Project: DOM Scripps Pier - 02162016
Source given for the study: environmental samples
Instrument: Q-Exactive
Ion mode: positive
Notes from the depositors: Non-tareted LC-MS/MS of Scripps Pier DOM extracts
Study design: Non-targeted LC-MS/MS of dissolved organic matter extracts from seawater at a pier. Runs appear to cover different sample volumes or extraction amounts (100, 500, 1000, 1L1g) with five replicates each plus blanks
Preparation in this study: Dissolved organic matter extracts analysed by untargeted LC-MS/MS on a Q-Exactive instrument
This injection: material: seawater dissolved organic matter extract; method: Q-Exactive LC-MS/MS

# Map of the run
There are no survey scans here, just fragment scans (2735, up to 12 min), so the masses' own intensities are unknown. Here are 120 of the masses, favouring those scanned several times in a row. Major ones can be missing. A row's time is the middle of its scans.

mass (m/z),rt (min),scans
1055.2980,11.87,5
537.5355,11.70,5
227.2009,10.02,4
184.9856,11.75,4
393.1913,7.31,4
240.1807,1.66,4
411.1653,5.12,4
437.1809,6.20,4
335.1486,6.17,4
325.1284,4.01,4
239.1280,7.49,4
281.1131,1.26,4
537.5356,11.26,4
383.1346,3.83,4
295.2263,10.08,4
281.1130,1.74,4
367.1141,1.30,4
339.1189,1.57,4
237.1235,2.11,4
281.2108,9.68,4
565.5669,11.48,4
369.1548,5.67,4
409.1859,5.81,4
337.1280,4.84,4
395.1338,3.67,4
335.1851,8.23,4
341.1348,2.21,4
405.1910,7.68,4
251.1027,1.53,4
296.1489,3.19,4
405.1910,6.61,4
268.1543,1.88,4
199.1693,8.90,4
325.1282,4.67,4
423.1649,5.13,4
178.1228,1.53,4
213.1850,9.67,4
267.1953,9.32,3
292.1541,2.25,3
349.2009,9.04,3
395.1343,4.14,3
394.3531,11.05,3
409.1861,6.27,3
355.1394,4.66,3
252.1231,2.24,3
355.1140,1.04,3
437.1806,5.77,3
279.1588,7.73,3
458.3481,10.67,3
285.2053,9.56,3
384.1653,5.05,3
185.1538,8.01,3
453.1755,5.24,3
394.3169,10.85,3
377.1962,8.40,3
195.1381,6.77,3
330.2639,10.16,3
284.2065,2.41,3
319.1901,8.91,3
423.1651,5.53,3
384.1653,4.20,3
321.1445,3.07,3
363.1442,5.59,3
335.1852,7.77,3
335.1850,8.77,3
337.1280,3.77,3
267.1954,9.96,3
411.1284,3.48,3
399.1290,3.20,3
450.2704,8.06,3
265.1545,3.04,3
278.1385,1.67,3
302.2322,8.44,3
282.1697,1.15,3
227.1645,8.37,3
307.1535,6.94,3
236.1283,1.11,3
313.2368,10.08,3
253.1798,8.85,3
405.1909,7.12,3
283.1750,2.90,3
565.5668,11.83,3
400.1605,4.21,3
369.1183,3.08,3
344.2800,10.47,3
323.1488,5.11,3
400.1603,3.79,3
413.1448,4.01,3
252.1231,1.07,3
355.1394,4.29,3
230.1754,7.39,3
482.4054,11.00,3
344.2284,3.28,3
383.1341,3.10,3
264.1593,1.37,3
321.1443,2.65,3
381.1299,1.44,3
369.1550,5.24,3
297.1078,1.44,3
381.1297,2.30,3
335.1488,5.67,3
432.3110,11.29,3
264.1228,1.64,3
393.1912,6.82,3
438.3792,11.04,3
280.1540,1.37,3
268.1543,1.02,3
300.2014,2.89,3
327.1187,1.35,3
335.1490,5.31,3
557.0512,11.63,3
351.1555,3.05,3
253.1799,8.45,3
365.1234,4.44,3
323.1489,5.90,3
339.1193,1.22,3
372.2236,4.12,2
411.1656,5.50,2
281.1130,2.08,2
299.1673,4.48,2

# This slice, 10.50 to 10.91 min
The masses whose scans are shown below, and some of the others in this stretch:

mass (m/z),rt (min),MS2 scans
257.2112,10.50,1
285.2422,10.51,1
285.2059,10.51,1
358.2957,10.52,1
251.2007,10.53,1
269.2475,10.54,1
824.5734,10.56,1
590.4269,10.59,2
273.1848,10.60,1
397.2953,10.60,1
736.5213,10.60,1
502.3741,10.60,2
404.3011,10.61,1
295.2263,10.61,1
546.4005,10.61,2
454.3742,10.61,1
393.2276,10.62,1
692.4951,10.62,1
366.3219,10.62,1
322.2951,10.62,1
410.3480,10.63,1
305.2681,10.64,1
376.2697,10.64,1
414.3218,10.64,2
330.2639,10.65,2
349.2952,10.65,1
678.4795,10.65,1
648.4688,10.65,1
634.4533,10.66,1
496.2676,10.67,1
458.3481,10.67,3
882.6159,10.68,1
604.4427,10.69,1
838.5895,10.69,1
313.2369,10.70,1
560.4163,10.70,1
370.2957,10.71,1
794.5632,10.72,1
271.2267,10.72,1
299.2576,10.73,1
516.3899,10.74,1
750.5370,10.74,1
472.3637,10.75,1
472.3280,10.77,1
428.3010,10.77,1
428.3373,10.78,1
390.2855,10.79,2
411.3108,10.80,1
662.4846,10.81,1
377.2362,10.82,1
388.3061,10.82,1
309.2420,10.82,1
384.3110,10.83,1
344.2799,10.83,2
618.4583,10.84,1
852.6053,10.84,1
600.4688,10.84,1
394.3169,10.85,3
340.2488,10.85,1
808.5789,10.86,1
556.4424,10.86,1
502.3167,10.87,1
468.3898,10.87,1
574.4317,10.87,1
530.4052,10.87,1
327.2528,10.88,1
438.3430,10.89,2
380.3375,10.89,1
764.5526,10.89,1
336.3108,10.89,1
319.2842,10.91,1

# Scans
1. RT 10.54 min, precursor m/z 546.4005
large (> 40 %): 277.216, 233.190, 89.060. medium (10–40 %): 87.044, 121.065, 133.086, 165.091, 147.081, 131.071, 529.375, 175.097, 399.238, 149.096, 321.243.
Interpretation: C29H56NO8+; most likely C29H52O8 as [M+NH4]+. No structure assigned.
Peaks:
- 87.044 = C4H7O2+
- 121.065 = C8H9O+
- 131.071 = C6H11O3+
- 147.081 = C10H11O+
- 149.096 = C10H13O+
- 165.091 = C10H13O2+
- 175.097 = C8H15O4+
- 233.190 = C16H25O+
- 277.216 = C18H29O2+
- 529.375 = C29H53O8+ loss of NH3

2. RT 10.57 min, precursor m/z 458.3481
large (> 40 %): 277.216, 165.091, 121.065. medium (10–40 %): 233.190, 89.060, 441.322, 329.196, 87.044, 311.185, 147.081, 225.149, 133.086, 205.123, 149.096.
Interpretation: C25H48NO6+; most likely C25H44O6 as [M+NH4]+. No structure assigned.
Peaks:
- 87.044 = C4H7O2+
- 121.065 = C8H9O+
- 147.081 = C10H11O+
- 149.096 = C10H13O+
- 165.091 = C10H13O2+
- 205.123 = C13H17O2+
- 225.149 = C13H21O3+
- 233.190 = C16H25O+
- 329.196 = C17H29O6+ loss of C8H19N
- 441.322 = C25H45O6+ loss of NH3

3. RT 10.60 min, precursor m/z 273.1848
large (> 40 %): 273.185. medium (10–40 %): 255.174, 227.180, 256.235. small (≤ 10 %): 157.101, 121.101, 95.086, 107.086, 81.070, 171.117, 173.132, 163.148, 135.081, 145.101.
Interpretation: Composition C18H25O2+; not identified further.
Peaks:
- 81.070 = C6H9+ loss of C12H16O2
- 95.086 = C7H11+ loss of C11H14O2
- 107.086 = C8H11+ loss of C10H14O2
- 121.101 = C9H13+ loss of C9H12O2
- 135.081 = C9H11O+ loss of C9H14O
- 145.101 = C11H13+ loss of C7H12O2
- 157.101 = C12H13+ loss of C6H12O2
- 163.148 = C12H19+ loss of C6H6O2
- 171.117 = C13H15+ loss of C5H10O2
- 173.132 = C13H17+ loss of C5H8O2
- 227.180 = C17H23+ loss of CH2O2
- 255.174 = C18H23O+ loss of H2O
- 273.185 = precursor

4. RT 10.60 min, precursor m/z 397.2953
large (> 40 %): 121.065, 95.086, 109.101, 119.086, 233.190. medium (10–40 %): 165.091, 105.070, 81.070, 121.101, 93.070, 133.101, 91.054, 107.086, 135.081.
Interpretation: Composition C23H41O5+; not identified further.
Peaks:
- 81.070 = C6H9+
- 91.054 = C7H7+
- 93.070 = C7H9+
- 95.086 = C7H11+
- 105.070 = C8H9+
- 107.086 = C8H11+
- 109.101 = C8H13+
- 119.086 = C9H11+
- 121.065 = C8H9O+
- 121.101 = C9H13+
- 133.101 = C10H13+
- 135.081 = C9H11O+
- 165.091 = C10H13O2+
- 233.190 = C16H25O+ loss of C7H16O4

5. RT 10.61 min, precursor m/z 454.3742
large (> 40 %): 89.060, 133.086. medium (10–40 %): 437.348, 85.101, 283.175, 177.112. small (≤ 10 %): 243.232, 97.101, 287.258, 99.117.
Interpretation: Tentatively CCCCCCCCCCCOCCOCCOCCOCCOCCOCCO or a related isomer (C23H48O7, [M+NH4]+). Class: Organooxygen compounds.
Peaks:
- 85.101 = C6H13+
- 89.060 = C4H9O2+
- 133.086 = C6H13O3+
- 177.112 = C8H17O4+
- 243.232 = C15H31O2+
- 283.175 = C12H27O7+ loss of C11H25N
- 437.348 = C23H49O7+ loss of NH3

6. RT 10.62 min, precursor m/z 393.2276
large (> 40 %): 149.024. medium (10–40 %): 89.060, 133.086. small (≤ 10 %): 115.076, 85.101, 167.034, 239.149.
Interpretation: Composition C22H33O6+; not identified further.
Peaks:
- 85.101 = C6H13+
- 115.076 = C6H11O2+
- 149.024 = C8H5O3+
- 167.034 = C8H7O4+
- 239.149 = C10H23O6+ loss of C12H10

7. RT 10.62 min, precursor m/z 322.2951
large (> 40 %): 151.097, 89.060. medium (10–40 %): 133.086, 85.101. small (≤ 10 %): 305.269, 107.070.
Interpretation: Tentatively 2-[2-(2-undecoxyethoxy)ethoxy]ethanol, CCCCCCCCCCCOCCOCCOCCO or a related isomer (C17H36O4, [M+NH4]+).
Peaks:
- 85.101 = C6H13+
- 107.070 = C4H11O3+
- 151.097 = C6H15O4+ loss of C11H25N
- 305.269 = C17H37O4+ loss of NH3

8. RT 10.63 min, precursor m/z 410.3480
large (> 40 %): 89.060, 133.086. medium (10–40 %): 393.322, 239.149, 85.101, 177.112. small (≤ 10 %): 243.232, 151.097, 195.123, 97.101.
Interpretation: Tentatively 2-[2-[2-[2-(2-undecoxyethoxy)ethoxy]ethoxy]ethoxy]ethanol, CCCCCCCCCCCOCCOCCOCCOCCOCCO or a related isomer (C21H44O6, [M+NH4]+).
Peaks:
- 85.101 = C6H13+
- 151.097 = C6H15O4+
- 239.149 = C10H23O6+ loss of C11H25N
- 393.322 = C21H45O6+ loss of NH3

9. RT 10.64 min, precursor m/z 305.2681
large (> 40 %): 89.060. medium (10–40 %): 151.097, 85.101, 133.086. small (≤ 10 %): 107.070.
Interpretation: Comes out with scan 7, and the two masses fit one molecule, C17H36O4, as [M+NH4]+ there and [M+H]+ here. [M+H]+ of C17H36O4; probably 2-[2-(2-undecoxyethoxy)ethoxy]ethanol, CCCCCCCCCCCOCCOCCOCCO or a near isomer.
Peaks:
- 85.101 = C6H13+
- 107.070 = C4H11O3+ loss of C13H26O
- 151.097 = C6H15O4+ loss of C11H22

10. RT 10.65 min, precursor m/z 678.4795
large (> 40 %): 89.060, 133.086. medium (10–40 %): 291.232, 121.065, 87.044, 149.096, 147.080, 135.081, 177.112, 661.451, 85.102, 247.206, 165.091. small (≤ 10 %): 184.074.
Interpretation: Tentatively CCCCCCCCCc1ccc(OCCOCCOCCOCCOCCOCCOCCOCCOCCOCCO)cc1 or a related isomer (C35H64O11, [M+NH4]+).
Peaks:
- 85.102 = C6H13+
- 87.044 = C4H7O2+
- 89.060 = C4H9O2+
- 121.065 = C8H9O+
- 133.086 = C6H13O3+
- 135.081 = C9H11O+
- 147.080 = C10H11O+
- 149.096 = C10H13O+
- 165.091 = C10H13O2+
- 177.112 = C8H17O4+
- 247.206 = C17H27O+
- 291.232 = C19H31O2+
- 661.451 = C35H65O11+ loss of NH3
Possible structures for C35H64O11 [M+NH4]+ (probability):
- CCCCCCCCCc1ccc(OCCOCCOCCOCCOCCOCCOCCOCCOCCOCCO)cc1, p=0.17
- CCCCCCC(C)(C)c1ccc(OCCOCCOCCOCCOCCOCCOCCOCCOCCOCCO)cc1, p=0.14
- CC(C)CC(C)CC(C)c1ccc(OCCOCCOCCOCCOCCOCCOCCOCCOCCOCCO)cc1, p=0.06
- none of these, p=0.63

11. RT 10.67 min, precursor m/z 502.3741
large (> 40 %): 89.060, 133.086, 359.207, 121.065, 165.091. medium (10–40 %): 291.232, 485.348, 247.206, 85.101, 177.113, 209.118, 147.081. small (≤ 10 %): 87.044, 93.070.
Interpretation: C27H52NO7+; most likely C27H48O7 as [M+NH4]+. No structure assigned.
Peaks:
- 85.101 = C6H13+
- 87.044 = C4H7O2+
- 93.070 = C7H9+
- 121.065 = C8H9O+
- 147.081 = C10H11O+
- 165.091 = C10H13O2+
- 209.118 = C12H17O3+
- 247.206 = C17H27O+
- 359.207 = C18H31O7+ loss of C9H21N
- 485.348 = C27H49O7+ loss of NH3
Possible structures for C27H48O7 [M+NH4]+ (probability):
- CCCCCCC(C)(C)c1ccc(OCCOCCOCCOCCOCCOCCO)cc1, p=0.21
- CCCCCCCCCc1ccc(OCCOCCOCCOCCOCCOCCO)cc1, p=0.14
- none of these, p=0.65

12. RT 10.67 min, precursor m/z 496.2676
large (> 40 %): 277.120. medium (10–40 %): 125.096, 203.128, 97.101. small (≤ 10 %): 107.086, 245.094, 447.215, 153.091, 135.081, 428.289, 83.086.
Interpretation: C23H43ClNO8+; most likely C23H39ClO8 as [M+NH4]+. No structure assigned.
Peaks:
- 97.101 = C7H13+
- 107.086 = C8H11+
- 125.096 = C8H13O+
- 135.081 = C9H11O+
- 153.091 = C9H13O2+
- 203.128 = C10H19O4+
- 245.094 = C12H18ClO3+
- 277.120 = C13H22ClO4+
- 447.215 = C22H36ClO7+

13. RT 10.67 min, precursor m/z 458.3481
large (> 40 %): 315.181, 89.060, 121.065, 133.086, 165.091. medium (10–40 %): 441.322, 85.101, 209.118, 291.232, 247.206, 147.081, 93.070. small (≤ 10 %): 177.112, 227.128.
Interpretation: C25H48NO6+; most likely C25H44O6 as [M+NH4]+. No structure assigned.
Peaks:
- 85.101 = C6H13+
- 93.070 = C7H9+
- 121.065 = C8H9O+
- 147.081 = C10H11O+
- 165.091 = C10H13O2+
- 209.118 = C12H17O3+
- 227.128 = C12H19O4+
- 247.206 = C17H27O+
- 315.181 = C16H27O6+ loss of C9H21N
- 441.322 = C25H45O6+ loss of NH3
Possible structures for C25H44O6 [M+NH4]+ (probability):
- CCCCCCC(C)(C)c1ccc(OCCOCCOCCOCCOCCO)cc1, p=0.28
- CCCCCCCCCc1ccc(OCCOCCOCCOCCOCCO)cc1, p=0.14
- none of these, p=0.58

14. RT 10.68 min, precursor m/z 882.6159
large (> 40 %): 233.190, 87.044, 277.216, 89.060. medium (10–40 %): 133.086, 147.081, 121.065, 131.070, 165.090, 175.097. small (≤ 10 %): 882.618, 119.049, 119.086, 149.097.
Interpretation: Best ion formula, uncertain: C45H88NO15+.
Peaks:
- 87.044 = C4H7O2+
- 89.060 = C4H9O2+
- 119.049 = C8H7O+
- 119.086 = C9H11+
- 121.065 = C8H9O+
- 131.070 = C6H11O3+
- 133.086 = C6H13O3+
- 147.081 = C10H11O+
- 149.097 = C10H13O+
- 165.090 = C10H13O2+
- 175.097 = C8H15O4+
- 233.190 = C16H25O+
- 277.216 = C18H29O2+
- 882.618 = precursor

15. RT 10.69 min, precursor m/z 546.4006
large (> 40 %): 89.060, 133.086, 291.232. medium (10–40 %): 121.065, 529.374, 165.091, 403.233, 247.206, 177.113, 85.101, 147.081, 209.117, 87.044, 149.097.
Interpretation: Tentatively CCCCCCCCCc1ccc(OCCOCCOCCOCCOCCOCCOCCO)cc1 or a related isomer (C29H52O8, [M+NH4]+).
Peaks:
- 85.101 = C6H13+
- 87.044 = C4H7O2+
- 121.065 = C8H9O+
- 147.081 = C10H11O+
- 149.097 = C10H13O+
- 165.091 = C10H13O2+
- 209.117 = C12H17O3+
- 247.206 = C17H27O+
- 291.232 = C19H31O2+
- 403.233 = C20H35O8+ loss of C9H21N
- 529.374 = C29H53O8+ loss of NH3
Possible structures for C29H52O8 [M+NH4]+ (probability):
- CCCCCCCCCc1ccc(OCCOCCOCCOCCOCCOCCOCCO)cc1, p=0.22
- CCCCCCC(C)(C)c1ccc(OCCOCCOCCOCCOCCOCCOCCO)cc1, p=0.18
- none of these, p=0.60

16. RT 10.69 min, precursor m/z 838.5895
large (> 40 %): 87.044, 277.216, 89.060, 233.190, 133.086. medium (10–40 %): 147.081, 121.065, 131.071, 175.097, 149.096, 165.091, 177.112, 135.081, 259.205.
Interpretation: Best ion formula, uncertain: C43H84NO14+.
Peaks:
- 87.044 = C4H7O2+
- 89.060 = C4H9O2+
- 121.065 = C8H9O+
- 131.071 = C6H11O3+
- 133.086 = C6H13O3+
- 135.081 = C9H11O+
- 147.081 = C10H11O+
- 149.096 = C10H13O+
- 165.091 = C10H13O2+
- 175.097 = C8H15O4+
- 177.112 = C8H17O4+
- 233.190 = C16H25O+
- 259.205 = C18H27O+
- 277.216 = C18H29O2+

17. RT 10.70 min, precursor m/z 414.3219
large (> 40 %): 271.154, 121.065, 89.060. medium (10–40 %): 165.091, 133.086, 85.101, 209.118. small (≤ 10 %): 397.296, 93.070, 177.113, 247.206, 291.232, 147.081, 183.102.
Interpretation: C23H44NO5+; most likely C23H40O5 as [M+NH4]+. No structure assigned.
Peaks:
- 85.101 = C6H13+
- 93.070 = C7H9+
- 121.065 = C8H9O+
- 147.081 = C10H11O+
- 165.091 = C10H13O2+
- 209.118 = C12H17O3+
- 271.154 = C14H23O5+ loss of C9H21N
- 397.296 = C23H41O5+ loss of NH3

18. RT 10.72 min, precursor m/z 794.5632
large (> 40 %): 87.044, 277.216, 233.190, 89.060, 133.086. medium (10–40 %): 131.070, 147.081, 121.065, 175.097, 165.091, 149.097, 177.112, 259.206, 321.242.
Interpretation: C41H80NO13+; most likely C41H76O13 as [M+NH4]+. No structure assigned.
Peaks:
- 87.044 = C4H7O2+
- 89.060 = C4H9O2+
- 121.065 = C8H9O+
- 131.070 = C6H11O3+
- 133.086 = C6H13O3+
- 147.081 = C10H11O+
- 149.097 = C10H13O+
- 165.091 = C10H13O2+
- 175.097 = C8H15O4+
- 177.112 = C8H17O4+
- 233.190 = C16H25O+
- 259.206 = C18H27O+
- 277.216 = C18H29O2+
- 321.242 = C20H33O3+

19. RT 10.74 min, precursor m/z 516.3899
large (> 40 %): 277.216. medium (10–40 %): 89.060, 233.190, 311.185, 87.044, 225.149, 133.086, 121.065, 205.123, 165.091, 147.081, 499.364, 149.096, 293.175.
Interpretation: C28H54NO7+; most likely C28H50O7 as [M+NH4]+. No structure assigned.
Peaks:
- 87.044 = C4H7O2+
- 121.065 = C8H9O+
- 147.081 = C10H11O+
- 149.096 = C10H13O+
- 165.091 = C10H13O2+
- 205.123 = C13H17O2+
- 225.149 = C13H21O3+
- 233.190 = C16H25O+
- 277.216 = C18H29O2+
- 499.364 = C28H51O7+ loss of NH3
Possible structures for C28H50O7 [M+NH4]+ (probability):
- CCOCCOCCOCCOCCOCCOCCOc1ccc(C(C)(C)CC(C)(C)C)cc1 (in silico), p=0.07
- CCCCCCCCCCc1ccc(OCCOCCOCCOCCOCCOCCO)cc1, p=0.04
- none of these, p=0.89

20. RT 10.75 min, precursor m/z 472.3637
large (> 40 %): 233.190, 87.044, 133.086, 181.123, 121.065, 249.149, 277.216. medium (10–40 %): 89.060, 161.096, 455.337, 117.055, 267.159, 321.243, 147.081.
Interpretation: Tentatively CCOCCOCCOCCOCCOCCOc1ccc(C(C)(C)CC(C)(C)C)cc1 or a related isomer (C26H46O6, [M+NH4]+).
Peaks:
- 87.044 = C4H7O2+
- 117.055 = C5H9O3+
- 121.065 = C8H9O+
- 147.081 = C10H11O+
- 161.096 = C11H13O+
- 181.123 = C11H17O2+
- 233.190 = C16H25O+
- 249.149 = C15H21O3+
- 455.337 = C26H47O6+ loss of NH3
Possible structures for C26H46O6 [M+NH4]+ (probability):
- CCOCCOCCOCCOCCOCCOc1ccc(C(C)(C)CC(C)(C)C)cc1, p=0.18
- CCC(C)(C)c1ccc(OCCOCCOCCOCCOCCO)c(C(C)(C)CC)c1, p=0.11
- none of these, p=0.71

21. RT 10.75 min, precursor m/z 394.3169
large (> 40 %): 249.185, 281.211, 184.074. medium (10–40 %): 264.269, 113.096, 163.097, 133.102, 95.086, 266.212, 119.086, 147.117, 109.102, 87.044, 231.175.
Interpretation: Fragments with one fitting formula: 163.097 C7H15O4+, 147.117 C11H15+, 133.102 C10H13+, 119.086 C9H11+, 113.096 C7H13O+, 109.102 C8H13+, 95.086 C7H11+, 87.044 C4H7O2+.

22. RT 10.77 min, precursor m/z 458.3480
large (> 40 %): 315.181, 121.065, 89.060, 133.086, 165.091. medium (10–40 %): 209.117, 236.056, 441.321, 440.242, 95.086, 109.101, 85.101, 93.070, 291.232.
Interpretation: Composition C25H48NO6+; not identified further. Class: Benzene and substituted derivatives.
Peaks:
- 85.101 = C6H13+
- 93.070 = C7H9+
- 95.086 = C7H11+
- 109.101 = C8H13+
- 121.065 = C8H9O+
- 165.091 = C10H13O2+
- 209.117 = C12H17O3+
- 315.181 = C16H27O6+ loss of C9H21N
- 441.321 = C25H45O6+ loss of NH3

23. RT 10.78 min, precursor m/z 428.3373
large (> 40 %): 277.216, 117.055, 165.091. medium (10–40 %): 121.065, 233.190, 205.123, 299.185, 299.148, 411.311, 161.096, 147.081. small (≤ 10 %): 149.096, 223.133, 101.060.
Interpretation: Best ion formula, uncertain: C24H46NO5+. A better scan would help confirm this.
Peaks:
- 101.060 = C5H9O2+
- 117.055 = C5H9O3+
- 121.065 = C8H9O+
- 147.081 = C10H11O+
- 149.096 = C10H13O+
- 161.096 = C11H13O+
- 165.091 = C10H13O2+
- 205.123 = C13H17O2+
- 223.133 = C13H19O3+
- 233.190 = C16H25O+
- 299.185 = C16H27O5+ loss of C8H19N
- 411.311 = C24H43O5+ loss of NH3

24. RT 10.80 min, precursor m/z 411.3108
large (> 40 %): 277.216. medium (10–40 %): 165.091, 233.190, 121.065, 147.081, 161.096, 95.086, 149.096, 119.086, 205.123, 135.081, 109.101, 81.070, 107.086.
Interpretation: C24H43O5+; most likely C24H42O5 as [M+H]+. No structure assigned.
Peaks:
- 81.070 = C6H9+
- 95.086 = C7H11+
- 107.086 = C8H11+
- 109.101 = C8H13+
- 119.086 = C9H11+
- 121.065 = C8H9O+
- 135.081 = C9H11O+
- 147.081 = C10H11O+
- 149.096 = C10H13O+
- 161.096 = C11H13O+
- 165.091 = C10H13O2+
- 205.123 = C13H17O2+
- 233.190 = C16H25O+ loss of C8H18O4
- 277.216 = C18H29O2+ loss of C6H14O3

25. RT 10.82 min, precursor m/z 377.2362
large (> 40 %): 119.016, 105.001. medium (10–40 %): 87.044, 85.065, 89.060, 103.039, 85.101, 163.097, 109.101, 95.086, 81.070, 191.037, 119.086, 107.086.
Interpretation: C19H37O5S+; most likely C19H36O5S as [M+H]+. No structure assigned. A better scan would help confirm this.
Peaks:
- 81.070 = C6H9+
- 85.065 = C5H9O+
- 85.101 = C6H13+
- 87.044 = C4H7O2+
- 95.086 = C7H11+
- 103.039 = C4H7O3+
- 105.001 = C3H5O2S+
- 107.086 = C8H11+
- 109.101 = C8H13+
- 119.016 = C4H7O2S+
- 119.086 = C9H11+
- 163.097 = C7H15O4+
- 191.037 = C7H11O4S+ loss of C12H26O

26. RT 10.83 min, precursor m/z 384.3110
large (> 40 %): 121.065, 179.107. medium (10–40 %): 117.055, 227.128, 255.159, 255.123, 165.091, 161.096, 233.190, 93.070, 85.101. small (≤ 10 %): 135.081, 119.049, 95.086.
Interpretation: Composition C22H42NO4+; not identified further.
Peaks:
- 85.101 = C6H13+
- 93.070 = C7H9+
- 95.086 = C7H11+
- 117.055 = C5H9O3+
- 119.049 = C8H7O+
- 121.065 = C8H9O+
- 135.081 = C9H11O+
- 161.096 = C11H13O+
- 165.091 = C10H13O2+
- 179.107 = C11H15O2+
- 227.128 = C12H19O4+ loss of C10H23N
- 255.159 = C14H23O4+ loss of C8H19N

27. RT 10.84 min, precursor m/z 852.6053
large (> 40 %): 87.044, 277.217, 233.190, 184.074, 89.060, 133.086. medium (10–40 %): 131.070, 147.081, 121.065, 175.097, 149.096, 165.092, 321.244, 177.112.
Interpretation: Fragments with one fitting formula: 165.092 C10H13O2+, 149.096 C10H13O+, 133.086 C6H13O3+, 131.070 C6H11O3+, 121.065 C8H9O+, 89.060 C4H9O2+, 87.044 C4H7O2+. Often a marker: 133.086 (polyethylene glycol unit), 89.060 (polyethylene glycol unit); isomers are possible.

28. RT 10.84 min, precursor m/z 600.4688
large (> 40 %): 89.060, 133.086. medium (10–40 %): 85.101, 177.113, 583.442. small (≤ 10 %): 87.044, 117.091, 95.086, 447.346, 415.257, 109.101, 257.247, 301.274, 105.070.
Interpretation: Tentative: Polidocanol (C30H62O10, [M+NH4]+), CCCCCCCCCCCCOCCOCCOCCOCCOCCOCCOCCOCCOCCO, or a close isomer. Chain isomers are possible.
Peaks:
- 85.101 = C6H13+
- 89.060 = C4H9O2+
- 117.091 = C6H13O2+
- 133.086 = C6H13O3+
- 177.113 = C8H17O4+
- 257.247 = C16H33O2+
- 301.274 = C18H37O3+
- 583.442 = C30H63O10+ loss of NH3

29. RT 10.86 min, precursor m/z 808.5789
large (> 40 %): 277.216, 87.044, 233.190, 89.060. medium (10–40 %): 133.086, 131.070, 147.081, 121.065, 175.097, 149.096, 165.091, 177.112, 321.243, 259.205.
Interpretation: C42H82NO13+; most likely C42H78O13 as [M+NH4]+. No structure assigned.
Peaks:
- 87.044 = C4H7O2+
- 89.060 = C4H9O2+
- 121.065 = C8H9O+
- 131.070 = C6H11O3+
- 133.086 = C6H13O3+
- 147.081 = C10H11O+
- 149.096 = C10H13O+
- 165.091 = C10H13O2+
- 175.097 = C8H15O4+
- 177.112 = C8H17O4+
- 233.190 = C16H25O+
- 259.205 = C18H27O+
- 277.216 = C18H29O2+
- 321.243 = C20H33O3+
Possible structures for C42H78O13 [M+NH4]+ (probability):
- CCCCCCCCc1ccc(OCCOCCOCCOCCOCCOCCOCCOCCOCCOCCOCCOCCOCCCC)cc1, p=0.07
- CC(C)CCCCC(CC(C)C)c1ccc(OCCOCCOCCOCCOCCOCCOCCOCCOCCOCCOCCOCCO)cc1, p=0.03
- none of these, p=0.90

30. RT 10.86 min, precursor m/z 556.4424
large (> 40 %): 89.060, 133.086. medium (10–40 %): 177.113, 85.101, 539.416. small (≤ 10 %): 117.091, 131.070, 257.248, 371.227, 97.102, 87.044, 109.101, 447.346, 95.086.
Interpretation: Tentatively Octaethylene glycol monododecyl ether, CCCCCCCCCCCCOCCOCCOCCOCCOCCOCCOCCOCCO or a related isomer (C28H58O9, [M+NH4]+).
Peaks:
- 85.101 = C6H13+
- 87.044 = C4H7O2+
- 89.060 = C4H9O2+
- 95.086 = C7H11+
- 97.102 = C7H13+
- 109.101 = C8H13+
- 117.091 = C6H13O2+
- 131.070 = C6H11O3+
- 133.086 = C6H13O3+
- 177.113 = C8H17O4+
- 257.248 = C16H33O2+
- 371.227 = C16H35O9+ loss of C12H27N
- 539.416 = C28H59O9+ loss of NH3

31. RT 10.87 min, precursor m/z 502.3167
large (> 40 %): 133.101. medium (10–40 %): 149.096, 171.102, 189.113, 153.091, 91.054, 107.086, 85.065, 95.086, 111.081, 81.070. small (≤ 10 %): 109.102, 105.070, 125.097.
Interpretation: Composition C29H44NO6+; not identified further.
Peaks:
- 81.070 = C6H9+
- 85.065 = C5H9O+
- 91.054 = C7H7+
- 95.086 = C7H11+
- 105.070 = C8H9+
- 107.086 = C8H11+
- 109.102 = C8H13+
- 111.081 = C7H11O+
- 125.097 = C8H13O+
- 133.101 = C10H13+
- 149.096 = C10H13O+
- 153.091 = C9H13O2+
- 171.102 = C9H15O3+
- 189.113 = C9H17O4+

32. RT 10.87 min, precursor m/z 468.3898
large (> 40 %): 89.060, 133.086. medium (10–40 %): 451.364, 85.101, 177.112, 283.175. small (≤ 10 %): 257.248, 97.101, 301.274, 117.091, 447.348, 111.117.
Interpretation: C24H54NO7+; most likely C24H50O7 as [M+NH4]+. No structure assigned. Class: Organooxygen compounds.
Peaks:
- 85.101 = C6H13+
- 257.248 = C16H33O2+
- 283.175 = C12H27O7+ loss of C12H27N
- 451.364 = C24H51O7+ loss of NH3
Possible structures for C24H50O7 [M+NH4]+ (probability):
- Hexaethylene glycol monododecyl ether, CCCCCCCCCCCCOCCOCCOCCOCCOCCOCCO, p=0.29
- CCCCCCCCCCC(C)OCCOCCOCCOCCOCCOCCO (in silico), p=0.05
- none of these, p=0.66

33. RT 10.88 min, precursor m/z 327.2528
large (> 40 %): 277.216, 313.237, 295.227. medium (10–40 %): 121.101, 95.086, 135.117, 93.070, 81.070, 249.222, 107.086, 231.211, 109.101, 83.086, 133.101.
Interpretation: C19H35O4+; most likely C19H34O4 as [M+H]+. No structure assigned.
Peaks:
- 81.070 = C6H9+
- 83.086 = C6H11+
- 93.070 = C7H9+
- 95.086 = C7H11+
- 107.086 = C8H11+
- 109.101 = C8H13+
- 121.101 = C9H13+
- 133.101 = C10H13+
- 135.117 = C10H15+ loss of C9H20O4
- 231.211 = C17H27+
- 249.222 = C17H29O+ loss of C2H6O3
- 277.216 = C18H29O2+
- 295.227 = C18H31O3+ loss of CH4O
- 313.237 = C18H33O4+ loss of CH2

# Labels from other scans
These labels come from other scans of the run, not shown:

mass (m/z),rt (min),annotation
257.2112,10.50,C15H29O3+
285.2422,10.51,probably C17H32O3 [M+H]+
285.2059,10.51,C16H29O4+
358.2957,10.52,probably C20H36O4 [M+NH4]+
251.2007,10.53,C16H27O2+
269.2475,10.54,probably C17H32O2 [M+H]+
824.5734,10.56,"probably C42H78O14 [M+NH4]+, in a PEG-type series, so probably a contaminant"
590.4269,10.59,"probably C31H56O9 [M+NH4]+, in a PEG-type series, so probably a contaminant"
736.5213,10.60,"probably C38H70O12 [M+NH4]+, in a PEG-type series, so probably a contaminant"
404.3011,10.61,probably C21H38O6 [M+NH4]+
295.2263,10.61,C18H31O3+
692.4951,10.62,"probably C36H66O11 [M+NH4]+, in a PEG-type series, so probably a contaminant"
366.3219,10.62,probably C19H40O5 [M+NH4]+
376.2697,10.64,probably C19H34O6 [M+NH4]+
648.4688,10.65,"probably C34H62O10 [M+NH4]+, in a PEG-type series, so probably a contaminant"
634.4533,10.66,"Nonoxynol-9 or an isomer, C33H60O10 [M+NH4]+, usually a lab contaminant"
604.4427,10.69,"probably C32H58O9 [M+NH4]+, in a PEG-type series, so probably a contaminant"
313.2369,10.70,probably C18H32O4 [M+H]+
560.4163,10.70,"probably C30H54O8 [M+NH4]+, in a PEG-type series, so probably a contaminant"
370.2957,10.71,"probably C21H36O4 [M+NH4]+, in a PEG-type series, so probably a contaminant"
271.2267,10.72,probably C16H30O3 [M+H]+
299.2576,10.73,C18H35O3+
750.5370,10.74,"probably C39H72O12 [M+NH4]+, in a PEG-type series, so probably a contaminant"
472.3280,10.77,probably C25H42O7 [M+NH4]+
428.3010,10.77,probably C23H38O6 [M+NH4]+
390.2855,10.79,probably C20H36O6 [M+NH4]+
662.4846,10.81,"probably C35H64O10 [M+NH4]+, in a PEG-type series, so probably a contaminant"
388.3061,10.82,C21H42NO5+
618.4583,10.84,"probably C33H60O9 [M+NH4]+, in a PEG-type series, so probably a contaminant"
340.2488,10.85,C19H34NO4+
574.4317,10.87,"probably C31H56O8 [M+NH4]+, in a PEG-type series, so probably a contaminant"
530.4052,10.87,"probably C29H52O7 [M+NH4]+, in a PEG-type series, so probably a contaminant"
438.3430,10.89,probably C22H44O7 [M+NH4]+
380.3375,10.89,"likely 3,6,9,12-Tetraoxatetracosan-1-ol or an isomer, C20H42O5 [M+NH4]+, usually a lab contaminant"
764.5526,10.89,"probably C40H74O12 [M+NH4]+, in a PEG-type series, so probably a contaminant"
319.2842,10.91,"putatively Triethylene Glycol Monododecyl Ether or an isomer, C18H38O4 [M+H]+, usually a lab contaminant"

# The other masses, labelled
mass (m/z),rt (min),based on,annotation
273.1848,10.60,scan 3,C18H25O2+
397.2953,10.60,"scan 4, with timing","probably [M+H]+ of the molecule that gives 414.3218 (C23H40O5), in a PEG-type series, so probably a contaminant"
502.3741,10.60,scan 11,"probably C27H48O7 [M+NH4]+, in a PEG-type series, so probably a contaminant"
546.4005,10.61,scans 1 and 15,"tentatively CCCCCCCCCc1ccc(OCCOCCOCCOCCOCCOCCOCCO)cc1 or an isomer, C29H52O8 [M+NH4]+, usually a lab contaminant"
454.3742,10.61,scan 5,"tentatively CCCCCCCCCCCOCCOCCOCCOCCOCCOCCO or an isomer, C23H48O7 [M+NH4]+, usually a lab contaminant"
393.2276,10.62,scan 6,C22H33O6+
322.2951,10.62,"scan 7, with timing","probably [M+NH4]+ of the molecule that gives 305.2681 (likely 2-[2-(2-undecoxyethoxy)ethoxy]ethanol or an isomer), usually a lab contaminant"
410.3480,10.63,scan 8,"tentatively 2-[2-[2-[2-(2-undecoxyethoxy)ethoxy]ethoxy]ethoxy]ethanol or an isomer, C21H44O6 [M+NH4]+, usually a lab contaminant"
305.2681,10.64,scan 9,"likely 2-[2-(2-undecoxyethoxy)ethoxy]ethanol or an isomer, C17H36O4 [M+H]+, usually a lab contaminant"
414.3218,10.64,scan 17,"probably C23H40O5 [M+NH4]+, in a PEG-type series, so probably a contaminant"
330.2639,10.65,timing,probably [M+NH4]+ of the molecule that gives 313.2369 (C18H32O4)
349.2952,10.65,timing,probably [M+H]+ of the molecule that gives 366.3219 (C19H40O5)
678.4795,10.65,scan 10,"tentatively CCCCCCCCCc1ccc(OCCOCCOCCOCCOCCOCCOCCOCCOCCOCCO)cc1 or an isomer, C35H64O11 [M+NH4]+, usually a lab contaminant"
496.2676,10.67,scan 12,probably C23H39ClO8 [M+NH4]+
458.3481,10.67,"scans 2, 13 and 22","probably C25H44O6 [M+NH4]+, in a PEG-type series, so probably a contaminant"
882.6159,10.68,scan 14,"tentatively C45H88NO15+, in a PEG-type series, so probably a contaminant"
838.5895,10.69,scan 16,"tentatively C43H84NO14+, in a PEG-type series, so probably a contaminant"
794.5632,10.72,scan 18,"probably C41H76O13 [M+NH4]+, in a PEG-type series, so probably a contaminant"
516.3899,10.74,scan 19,"probably C28H50O7 [M+NH4]+, in a PEG-type series, so probably a contaminant"
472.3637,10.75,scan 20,"tentatively CCOCCOCCOCCOCCOCCOc1ccc(C(C)(C)CC(C)(C)C)cc1 or an isomer, C26H46O6 [M+NH4]+, usually a lab contaminant"
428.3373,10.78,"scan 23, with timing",probably [M+NH4]+ of the molecule that gives 411.3108 (C24H42O5)
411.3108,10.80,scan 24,probably C24H42O5 [M+H]+
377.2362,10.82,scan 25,probably C19H36O5S [M+H]+
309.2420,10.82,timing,probably [M+H-H2O]+ of the molecule that gives 327.2528 (C19H34O4)
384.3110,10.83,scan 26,"C22H42NO4+, in a PEG-type series, so probably a contaminant"
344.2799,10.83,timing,probably [M+NH4]+ of the molecule that gives 327.2528 (C19H34O4)
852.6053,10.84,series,"likely a PEG-type polymer or detergent, one of a series with steps of C2H4O"
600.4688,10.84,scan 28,"tentatively Polidocanol or an isomer, C30H62O10 [M+NH4]+, usually a lab contaminant"
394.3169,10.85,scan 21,unlabelled
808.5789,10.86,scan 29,"probably C42H78O13 [M+NH4]+, in a PEG-type series, so probably a contaminant"
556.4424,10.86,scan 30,"tentatively Octaethylene glycol monododecyl ether or an isomer, C28H58O9 [M+NH4]+, usually a lab contaminant"
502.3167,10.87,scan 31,C29H44NO6+
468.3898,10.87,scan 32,"probably C24H50O7 [M+NH4]+, in a PEG-type series, so probably a contaminant"
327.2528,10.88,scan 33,probably C19H34O4 [M+H]+
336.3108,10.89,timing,"probably [M+NH4]+ of the molecule that gives 319.2842 (putatively Triethylene Glycol Monododecyl Ether or an isomer), usually a lab contaminant"

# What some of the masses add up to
- At 10.62 min, 2 masses probably come from one molecule, C19H40O5: 366.3219 [M+NH4]+ and 349.2952 [M+H]+.
- At 10.64 min, 2 masses probably come from one molecule, likely 2-[2-(2-undecoxyethoxy)ethoxy]ethanol or an isomer (C17H36O4), usually a lab contaminant: 305.2681 [M+H]+ and 322.2951 [M+NH4]+.
- At 10.64 min, 2 masses probably come from one molecule, C23H40O5, in a PEG-type series, so probably a contaminant: 414.3218 [M+NH4]+ and 397.2953 [M+H]+.
- At 10.70 min, 2 masses probably come from one molecule, C18H32O4: 313.2369 [M+H]+ and 330.2639 [M+NH4]+.
- At 10.80 min, 2 masses probably come from one molecule, C24H42O5: 411.3108 [M+H]+ and 428.3373 [M+NH4]+.
- At 10.88 min, 3 masses probably come from one molecule, C19H34O4: 327.2528 [M+H]+, 344.2799 [M+NH4]+ and 309.2420 [M+H-H2O]+.
- At 10.91 min, 2 masses probably come from one molecule, putatively Triethylene Glycol Monododecyl Ether or an isomer (C18H38O4), usually a lab contaminant: 319.2842 [M+H]+ and 336.3108 [M+NH4]+.